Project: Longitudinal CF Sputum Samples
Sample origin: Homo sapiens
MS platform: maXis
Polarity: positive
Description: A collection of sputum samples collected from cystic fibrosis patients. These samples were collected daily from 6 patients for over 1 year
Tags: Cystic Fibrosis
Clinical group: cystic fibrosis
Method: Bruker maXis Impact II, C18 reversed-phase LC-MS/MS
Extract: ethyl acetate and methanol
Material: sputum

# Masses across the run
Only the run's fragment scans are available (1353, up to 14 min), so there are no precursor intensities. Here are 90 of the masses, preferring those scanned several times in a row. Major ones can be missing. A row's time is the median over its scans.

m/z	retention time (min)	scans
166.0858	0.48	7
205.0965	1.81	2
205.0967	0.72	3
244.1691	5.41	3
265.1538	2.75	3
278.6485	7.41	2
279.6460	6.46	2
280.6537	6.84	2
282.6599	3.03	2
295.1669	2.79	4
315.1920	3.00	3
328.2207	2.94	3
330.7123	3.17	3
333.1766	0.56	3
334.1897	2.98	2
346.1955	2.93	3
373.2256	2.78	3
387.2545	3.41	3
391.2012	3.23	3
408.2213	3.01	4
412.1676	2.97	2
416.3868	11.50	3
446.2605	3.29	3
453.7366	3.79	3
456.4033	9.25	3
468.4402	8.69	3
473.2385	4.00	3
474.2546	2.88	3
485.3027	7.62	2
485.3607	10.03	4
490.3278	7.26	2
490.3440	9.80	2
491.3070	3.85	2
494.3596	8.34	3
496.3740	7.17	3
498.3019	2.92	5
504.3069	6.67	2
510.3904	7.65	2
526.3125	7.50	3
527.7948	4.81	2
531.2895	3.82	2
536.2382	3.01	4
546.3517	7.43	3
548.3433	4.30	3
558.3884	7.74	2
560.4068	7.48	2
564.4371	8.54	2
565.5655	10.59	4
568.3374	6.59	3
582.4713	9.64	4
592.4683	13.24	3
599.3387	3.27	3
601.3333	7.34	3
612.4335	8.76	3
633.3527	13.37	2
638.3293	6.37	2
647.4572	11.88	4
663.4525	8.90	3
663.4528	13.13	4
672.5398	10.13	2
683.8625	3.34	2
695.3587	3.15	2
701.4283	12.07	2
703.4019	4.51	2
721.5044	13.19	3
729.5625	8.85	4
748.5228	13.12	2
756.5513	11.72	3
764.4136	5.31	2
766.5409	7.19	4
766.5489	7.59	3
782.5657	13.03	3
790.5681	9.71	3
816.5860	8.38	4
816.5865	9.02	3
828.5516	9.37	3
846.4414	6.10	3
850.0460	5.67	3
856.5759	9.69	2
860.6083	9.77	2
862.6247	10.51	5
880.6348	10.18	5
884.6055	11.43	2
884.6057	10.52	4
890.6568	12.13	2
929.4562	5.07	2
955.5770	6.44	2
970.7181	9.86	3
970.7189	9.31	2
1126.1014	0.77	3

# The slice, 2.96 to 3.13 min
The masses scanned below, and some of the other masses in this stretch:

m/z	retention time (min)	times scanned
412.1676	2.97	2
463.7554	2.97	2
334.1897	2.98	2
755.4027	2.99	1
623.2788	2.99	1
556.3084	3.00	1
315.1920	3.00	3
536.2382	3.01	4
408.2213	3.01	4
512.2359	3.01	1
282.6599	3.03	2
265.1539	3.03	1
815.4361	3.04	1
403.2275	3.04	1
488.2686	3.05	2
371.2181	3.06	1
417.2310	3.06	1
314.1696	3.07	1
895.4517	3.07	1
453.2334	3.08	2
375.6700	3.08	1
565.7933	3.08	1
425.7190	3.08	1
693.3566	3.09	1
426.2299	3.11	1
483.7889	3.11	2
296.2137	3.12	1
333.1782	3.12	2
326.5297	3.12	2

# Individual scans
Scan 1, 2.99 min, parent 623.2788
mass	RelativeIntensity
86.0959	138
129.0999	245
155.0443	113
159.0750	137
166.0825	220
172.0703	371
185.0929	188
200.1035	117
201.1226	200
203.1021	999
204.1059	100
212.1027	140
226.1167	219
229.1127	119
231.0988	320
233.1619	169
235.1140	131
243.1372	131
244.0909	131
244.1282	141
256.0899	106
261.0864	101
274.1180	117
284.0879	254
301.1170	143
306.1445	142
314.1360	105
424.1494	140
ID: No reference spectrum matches. Formula: undetermined. By mass alone: 155.0443 C6H7N2O3+, 86.0959 C5H12N+.

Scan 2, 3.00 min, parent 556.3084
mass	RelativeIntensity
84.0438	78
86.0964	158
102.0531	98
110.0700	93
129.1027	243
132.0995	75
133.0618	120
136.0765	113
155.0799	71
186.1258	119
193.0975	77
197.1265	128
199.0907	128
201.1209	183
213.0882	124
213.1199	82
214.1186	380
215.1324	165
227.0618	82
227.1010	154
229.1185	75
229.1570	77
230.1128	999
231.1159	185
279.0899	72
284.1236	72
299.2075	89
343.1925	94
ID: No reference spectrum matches. Formula: undetermined. By mass alone: 129.1027 C6H13N2O+, 86.0964 C5H12N+, 84.0438 C4H6NO+.

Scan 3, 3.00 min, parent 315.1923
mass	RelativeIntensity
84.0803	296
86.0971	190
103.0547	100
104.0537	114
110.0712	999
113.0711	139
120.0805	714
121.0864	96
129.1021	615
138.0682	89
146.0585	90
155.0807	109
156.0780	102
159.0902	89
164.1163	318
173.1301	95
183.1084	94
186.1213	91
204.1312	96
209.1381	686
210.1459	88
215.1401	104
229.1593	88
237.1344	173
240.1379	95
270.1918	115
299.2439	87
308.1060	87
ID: Tentative composition C15H27N2O5+. A better scan would help confirm this.
Fragment ions: m/z 84.0803 C5H10N+ | m/z 86.0971 C5H12N+ | m/z 103.0547 C8H7+ | m/z 113.0711 C5H9N2O+ | m/z 120.0805 C8H10N+ | m/z 129.1021 C6H13N2O+ | m/z 155.0807 C7H11N2O2+ | m/z 209.1381 C9H21O5+ | m/z 237.1344 C13H19NO3+•

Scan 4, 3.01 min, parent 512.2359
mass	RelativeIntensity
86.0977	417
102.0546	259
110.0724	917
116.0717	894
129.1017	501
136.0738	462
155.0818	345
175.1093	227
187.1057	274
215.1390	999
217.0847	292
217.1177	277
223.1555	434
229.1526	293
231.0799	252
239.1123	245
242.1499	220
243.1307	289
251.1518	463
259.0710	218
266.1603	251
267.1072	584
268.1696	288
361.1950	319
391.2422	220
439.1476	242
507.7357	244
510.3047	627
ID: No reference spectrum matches. Formula: undetermined. By mass alone: 102.0546 C4H8NO2+.

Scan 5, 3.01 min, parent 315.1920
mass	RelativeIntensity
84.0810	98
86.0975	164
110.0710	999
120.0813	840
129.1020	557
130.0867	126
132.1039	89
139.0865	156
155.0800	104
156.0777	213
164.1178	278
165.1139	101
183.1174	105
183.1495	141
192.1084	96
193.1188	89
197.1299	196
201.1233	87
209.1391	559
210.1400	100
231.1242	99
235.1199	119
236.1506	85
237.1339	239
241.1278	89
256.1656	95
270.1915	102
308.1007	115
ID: Tentative composition C15H27N2O5+. A better scan would help confirm this.

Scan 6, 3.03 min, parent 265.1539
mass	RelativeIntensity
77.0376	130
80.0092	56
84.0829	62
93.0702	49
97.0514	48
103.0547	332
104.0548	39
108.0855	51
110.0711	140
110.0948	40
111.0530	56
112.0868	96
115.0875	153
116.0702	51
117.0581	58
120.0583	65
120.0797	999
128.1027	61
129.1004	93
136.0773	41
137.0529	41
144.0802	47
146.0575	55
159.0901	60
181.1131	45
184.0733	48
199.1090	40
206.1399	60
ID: C14H21N2O3+; most likely C14H20N2O3 as [M+H]+. No structure assigned.
Fragment ions: m/z 77.0376 C6H5+ | m/z 93.0702 C7H9+ | m/z 103.0547 C8H7+ | m/z 116.0702 C5H10NO2+ | m/z 120.0797 C8H10N+ | m/z 144.0802 C10H10N+

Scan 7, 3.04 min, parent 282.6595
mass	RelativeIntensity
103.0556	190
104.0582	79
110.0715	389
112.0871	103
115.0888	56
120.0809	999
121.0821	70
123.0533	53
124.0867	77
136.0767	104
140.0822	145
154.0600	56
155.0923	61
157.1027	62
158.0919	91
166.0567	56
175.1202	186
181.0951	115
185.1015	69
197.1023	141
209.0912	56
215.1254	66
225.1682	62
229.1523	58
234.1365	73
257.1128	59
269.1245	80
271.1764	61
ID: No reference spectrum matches. Formula: undetermined.

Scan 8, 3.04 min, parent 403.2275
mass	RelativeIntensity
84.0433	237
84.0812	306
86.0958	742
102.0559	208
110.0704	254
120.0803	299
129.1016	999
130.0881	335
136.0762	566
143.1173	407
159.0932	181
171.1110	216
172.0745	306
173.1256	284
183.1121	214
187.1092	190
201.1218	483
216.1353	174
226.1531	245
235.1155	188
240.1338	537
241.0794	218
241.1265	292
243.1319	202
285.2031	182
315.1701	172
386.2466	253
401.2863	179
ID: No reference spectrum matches. Formula: undetermined. By mass alone: 136.0762 C8H10NO+, 120.0803 C8H10N+, 110.0704 C5H8N3+, 86.0958 C5H12N+, 84.0812 C5H10N+.

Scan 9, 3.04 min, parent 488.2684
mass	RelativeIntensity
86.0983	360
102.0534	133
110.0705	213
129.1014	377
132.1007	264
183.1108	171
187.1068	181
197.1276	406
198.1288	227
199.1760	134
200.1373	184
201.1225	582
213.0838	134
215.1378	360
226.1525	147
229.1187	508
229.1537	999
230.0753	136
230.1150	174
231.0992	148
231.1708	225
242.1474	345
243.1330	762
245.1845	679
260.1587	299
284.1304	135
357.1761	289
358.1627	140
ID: Tentative composition C21H38N5O8+. A better scan would help confirm this.
Fragment ions: m/z 110.0705 C5H8N3+ | m/z 129.1014 C6H13N2O+ | m/z 132.1007 C6H14NO2+ | m/z 183.1108 C7H13N5O+• | m/z 187.1068 C8H15N2O3+ | m/z 197.1276 C10H17N2O2+ | m/z 201.1225 C9H17N2O3+ | m/z 215.1378 C10H19N2O3+ | m/z 229.1187 C10H17N2O4+ | m/z 229.1537 C11H21N2O3+ | m/z 231.0992 C12H13N3O2+• | m/z 231.1708 C11H23N2O3+ | m/z 243.1330 C11H19N2O4+ | m/z 245.1845 C12H25N2O3+ | m/z 260.1587 C11H22N3O4+ | m/z 357.1761 C15H25N4O6+

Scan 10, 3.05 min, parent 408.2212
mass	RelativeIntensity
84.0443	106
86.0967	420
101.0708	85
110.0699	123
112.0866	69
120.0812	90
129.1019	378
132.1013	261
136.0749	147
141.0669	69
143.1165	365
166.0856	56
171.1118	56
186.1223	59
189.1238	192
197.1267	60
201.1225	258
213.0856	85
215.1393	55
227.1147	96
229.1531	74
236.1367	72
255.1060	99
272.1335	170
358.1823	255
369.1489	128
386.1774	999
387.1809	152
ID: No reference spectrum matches. Formula: undetermined. By mass alone: 120.0812 C8H10N+, 112.0866 C5H10N3+, 101.0708 C4H9N2O+, 86.0967 C5H12N+, 84.0443 C4H6NO+.

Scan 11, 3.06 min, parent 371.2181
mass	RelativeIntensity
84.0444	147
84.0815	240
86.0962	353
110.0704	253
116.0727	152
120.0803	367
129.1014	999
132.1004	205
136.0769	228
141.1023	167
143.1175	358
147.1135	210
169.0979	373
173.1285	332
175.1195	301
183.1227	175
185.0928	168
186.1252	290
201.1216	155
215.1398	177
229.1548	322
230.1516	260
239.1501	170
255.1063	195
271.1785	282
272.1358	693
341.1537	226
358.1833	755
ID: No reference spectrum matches. Formula: undetermined. By mass alone: 141.1023 C7H13N2O+, 120.0803 C8H10N+, 110.0704 C5H8N3+, 86.0962 C5H12N+, 84.0444 C4H6NO+.

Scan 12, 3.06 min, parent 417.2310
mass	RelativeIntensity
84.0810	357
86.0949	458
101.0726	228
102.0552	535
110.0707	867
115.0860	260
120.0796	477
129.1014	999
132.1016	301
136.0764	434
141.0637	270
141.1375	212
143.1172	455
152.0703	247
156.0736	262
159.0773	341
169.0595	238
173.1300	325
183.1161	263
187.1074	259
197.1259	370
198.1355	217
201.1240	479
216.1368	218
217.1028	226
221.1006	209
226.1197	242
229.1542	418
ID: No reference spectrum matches. Formula: undetermined. By mass alone: 169.0595 C7H9N2O3+, 152.0703 C8H10NO2+, 141.1375 C8H17N2+, 120.0796 C8H10N+, 115.0860 C5H11N2O+, 110.0707 C5H8N3+, 102.0552 C4H8NO2+, 84.0810 C5H10N+.

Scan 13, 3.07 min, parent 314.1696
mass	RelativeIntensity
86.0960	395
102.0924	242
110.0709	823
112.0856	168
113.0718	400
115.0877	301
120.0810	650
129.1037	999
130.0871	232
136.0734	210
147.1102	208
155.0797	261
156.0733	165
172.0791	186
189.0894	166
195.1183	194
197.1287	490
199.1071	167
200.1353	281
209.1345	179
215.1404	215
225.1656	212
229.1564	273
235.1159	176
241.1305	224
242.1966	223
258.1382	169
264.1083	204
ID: Tentative composition C14H24N3O5+. The call may need more than this one scan.

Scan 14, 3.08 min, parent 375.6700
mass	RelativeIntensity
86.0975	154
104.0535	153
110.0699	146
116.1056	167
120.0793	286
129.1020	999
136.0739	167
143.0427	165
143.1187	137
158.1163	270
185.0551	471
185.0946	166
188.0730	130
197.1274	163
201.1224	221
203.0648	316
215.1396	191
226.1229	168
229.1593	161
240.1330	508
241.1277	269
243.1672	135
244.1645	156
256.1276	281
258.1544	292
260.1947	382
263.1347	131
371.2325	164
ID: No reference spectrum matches. Formula: undetermined. By mass alone: 129.1020 C6H13N2O+.

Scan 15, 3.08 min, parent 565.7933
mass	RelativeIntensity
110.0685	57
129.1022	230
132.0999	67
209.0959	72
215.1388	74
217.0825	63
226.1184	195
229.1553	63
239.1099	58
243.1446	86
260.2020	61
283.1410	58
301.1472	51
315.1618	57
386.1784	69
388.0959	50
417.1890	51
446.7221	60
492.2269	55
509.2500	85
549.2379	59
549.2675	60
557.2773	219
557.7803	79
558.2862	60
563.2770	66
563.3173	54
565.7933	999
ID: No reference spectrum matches. Formula: undetermined. By mass alone: 129.1022 C6H13N2O+.

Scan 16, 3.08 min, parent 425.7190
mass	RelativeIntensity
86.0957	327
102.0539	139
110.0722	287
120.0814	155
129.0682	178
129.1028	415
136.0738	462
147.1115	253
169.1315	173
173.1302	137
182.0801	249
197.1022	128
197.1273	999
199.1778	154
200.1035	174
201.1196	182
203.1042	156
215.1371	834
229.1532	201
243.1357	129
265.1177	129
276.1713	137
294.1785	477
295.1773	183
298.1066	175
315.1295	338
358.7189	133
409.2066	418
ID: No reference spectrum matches. Formula: undetermined. By mass alone: 120.0814 C8H10N+, 102.0539 C4H8NO2+, 86.0957 C5H12N+.

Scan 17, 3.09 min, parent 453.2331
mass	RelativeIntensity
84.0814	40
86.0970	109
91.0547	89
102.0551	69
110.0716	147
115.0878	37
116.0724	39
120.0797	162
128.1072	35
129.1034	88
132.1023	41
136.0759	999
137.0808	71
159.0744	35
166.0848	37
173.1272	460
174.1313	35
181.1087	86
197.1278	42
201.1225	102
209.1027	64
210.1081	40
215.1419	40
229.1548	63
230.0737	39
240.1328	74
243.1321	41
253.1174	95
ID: Tentatively CC(C)CC(NC(=O)C(N)CO)C(=O)NC(Cc1ccc(O)cc1)C(=O)NC(C)C(=O)O or a related isomer (C21H32N4O7, [M+H]+). Class: Polypeptides.
Fragment ions: m/z 86.0970 C5H12N+ | m/z 91.0547 C7H7+ | m/z 102.0551 C4H8NO2+ | m/z 110.0716 C5H8N3+ | m/z 120.0797 C8H10N+ | m/z 132.1023 C6H14NO2+ | m/z 136.0759 C8H10NO+ | m/z 173.1272 C8H17N2O2+ | m/z 181.1087 C8H13N4O+ | m/z 197.1278 C10H17N2O2+ | m/z 201.1225 C9H17N2O3+ | m/z 209.1027 C9H13N4O2+ | m/z 229.1548 C11H21N2O3+ | m/z 240.1328 C11H18N3O3+ | m/z 243.1321 C11H19N2O4+ | m/z 253.1174 C12H17N2O4+
Chance of each structure for C21H32N4O7 [M+H]+: CC(C)CC(NC(=O)C(N)CO)C(=O)NC(Cc1ccc(O)cc1)C(=O)NC(C)C(=O)O (16%) | CCC(C)C(NC(=O)C(N)CO)C(=O)NC(Cc1ccc(O)cc1)C(=O)NC(C)C(=O)O (in silico) (4%) | other (80%)

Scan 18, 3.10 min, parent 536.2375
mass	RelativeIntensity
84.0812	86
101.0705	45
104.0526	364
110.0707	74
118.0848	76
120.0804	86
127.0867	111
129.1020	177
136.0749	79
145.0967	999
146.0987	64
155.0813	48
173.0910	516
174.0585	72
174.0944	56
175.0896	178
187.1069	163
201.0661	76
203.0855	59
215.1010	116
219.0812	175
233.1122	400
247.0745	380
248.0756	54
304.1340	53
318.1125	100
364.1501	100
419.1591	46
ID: Tentative composition C21H38N5O9S+.
Fragment ions: m/z 84.0812 C5H10N+ | m/z 101.0705 C4H9N2O+ | m/z 104.0526 C4H10NS+ | m/z 110.0707 C5H8N3+ | m/z 120.0804 C8H10N+ | m/z 127.0867 C6H11N2O+ | m/z 129.1020 C6H13N2O+ | m/z 136.0749 C8H10NO+ | m/z 145.0967 C6H13N2O2+ | m/z 155.0813 C7H11N2O2+ | m/z 173.0910 C7H13N2O3+ | m/z 174.0585 C7H12NO2S+ | m/z 175.0896 C7H15N2OS+ | m/z 187.1069 C8H15N2O3+ | m/z 201.0661 C11H9N2O2+ | m/z 203.0855 C16H11+ | m/z 219.0812 C11H13N3S+• | m/z 233.1122 C9H17N2O5+ | m/z 304.1340 C8H22N3O9+ | m/z 364.1501 C9H26N5O8S+ | m/z 419.1591 C16H27N4O7S+

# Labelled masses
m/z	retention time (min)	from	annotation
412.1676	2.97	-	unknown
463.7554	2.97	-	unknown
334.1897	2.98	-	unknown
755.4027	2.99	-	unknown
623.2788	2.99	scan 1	unknown
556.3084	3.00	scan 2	unknown
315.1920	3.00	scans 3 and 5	tentatively C15H27N2O5+
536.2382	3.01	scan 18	tentatively C21H38N5O9S+
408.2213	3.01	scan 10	unknown
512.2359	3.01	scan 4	unknown
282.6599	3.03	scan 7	unknown
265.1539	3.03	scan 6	probably C14H20N2O3 [M+H]+
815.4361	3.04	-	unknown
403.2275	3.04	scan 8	unknown
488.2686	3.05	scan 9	tentatively C21H38N5O8+
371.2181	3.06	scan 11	unknown
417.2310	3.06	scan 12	unknown
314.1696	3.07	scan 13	tentatively C14H24N3O5+
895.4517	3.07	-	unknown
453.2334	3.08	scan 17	tentatively CC(C)CC(NC(=O)C(N)CO)C(=O)NC(Cc1ccc(O)cc1)C(=O)NC(C)C(=O)O or an isomer, C21H32N4O7 [M+H]+
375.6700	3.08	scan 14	unknown
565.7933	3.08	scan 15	unknown
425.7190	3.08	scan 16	unknown
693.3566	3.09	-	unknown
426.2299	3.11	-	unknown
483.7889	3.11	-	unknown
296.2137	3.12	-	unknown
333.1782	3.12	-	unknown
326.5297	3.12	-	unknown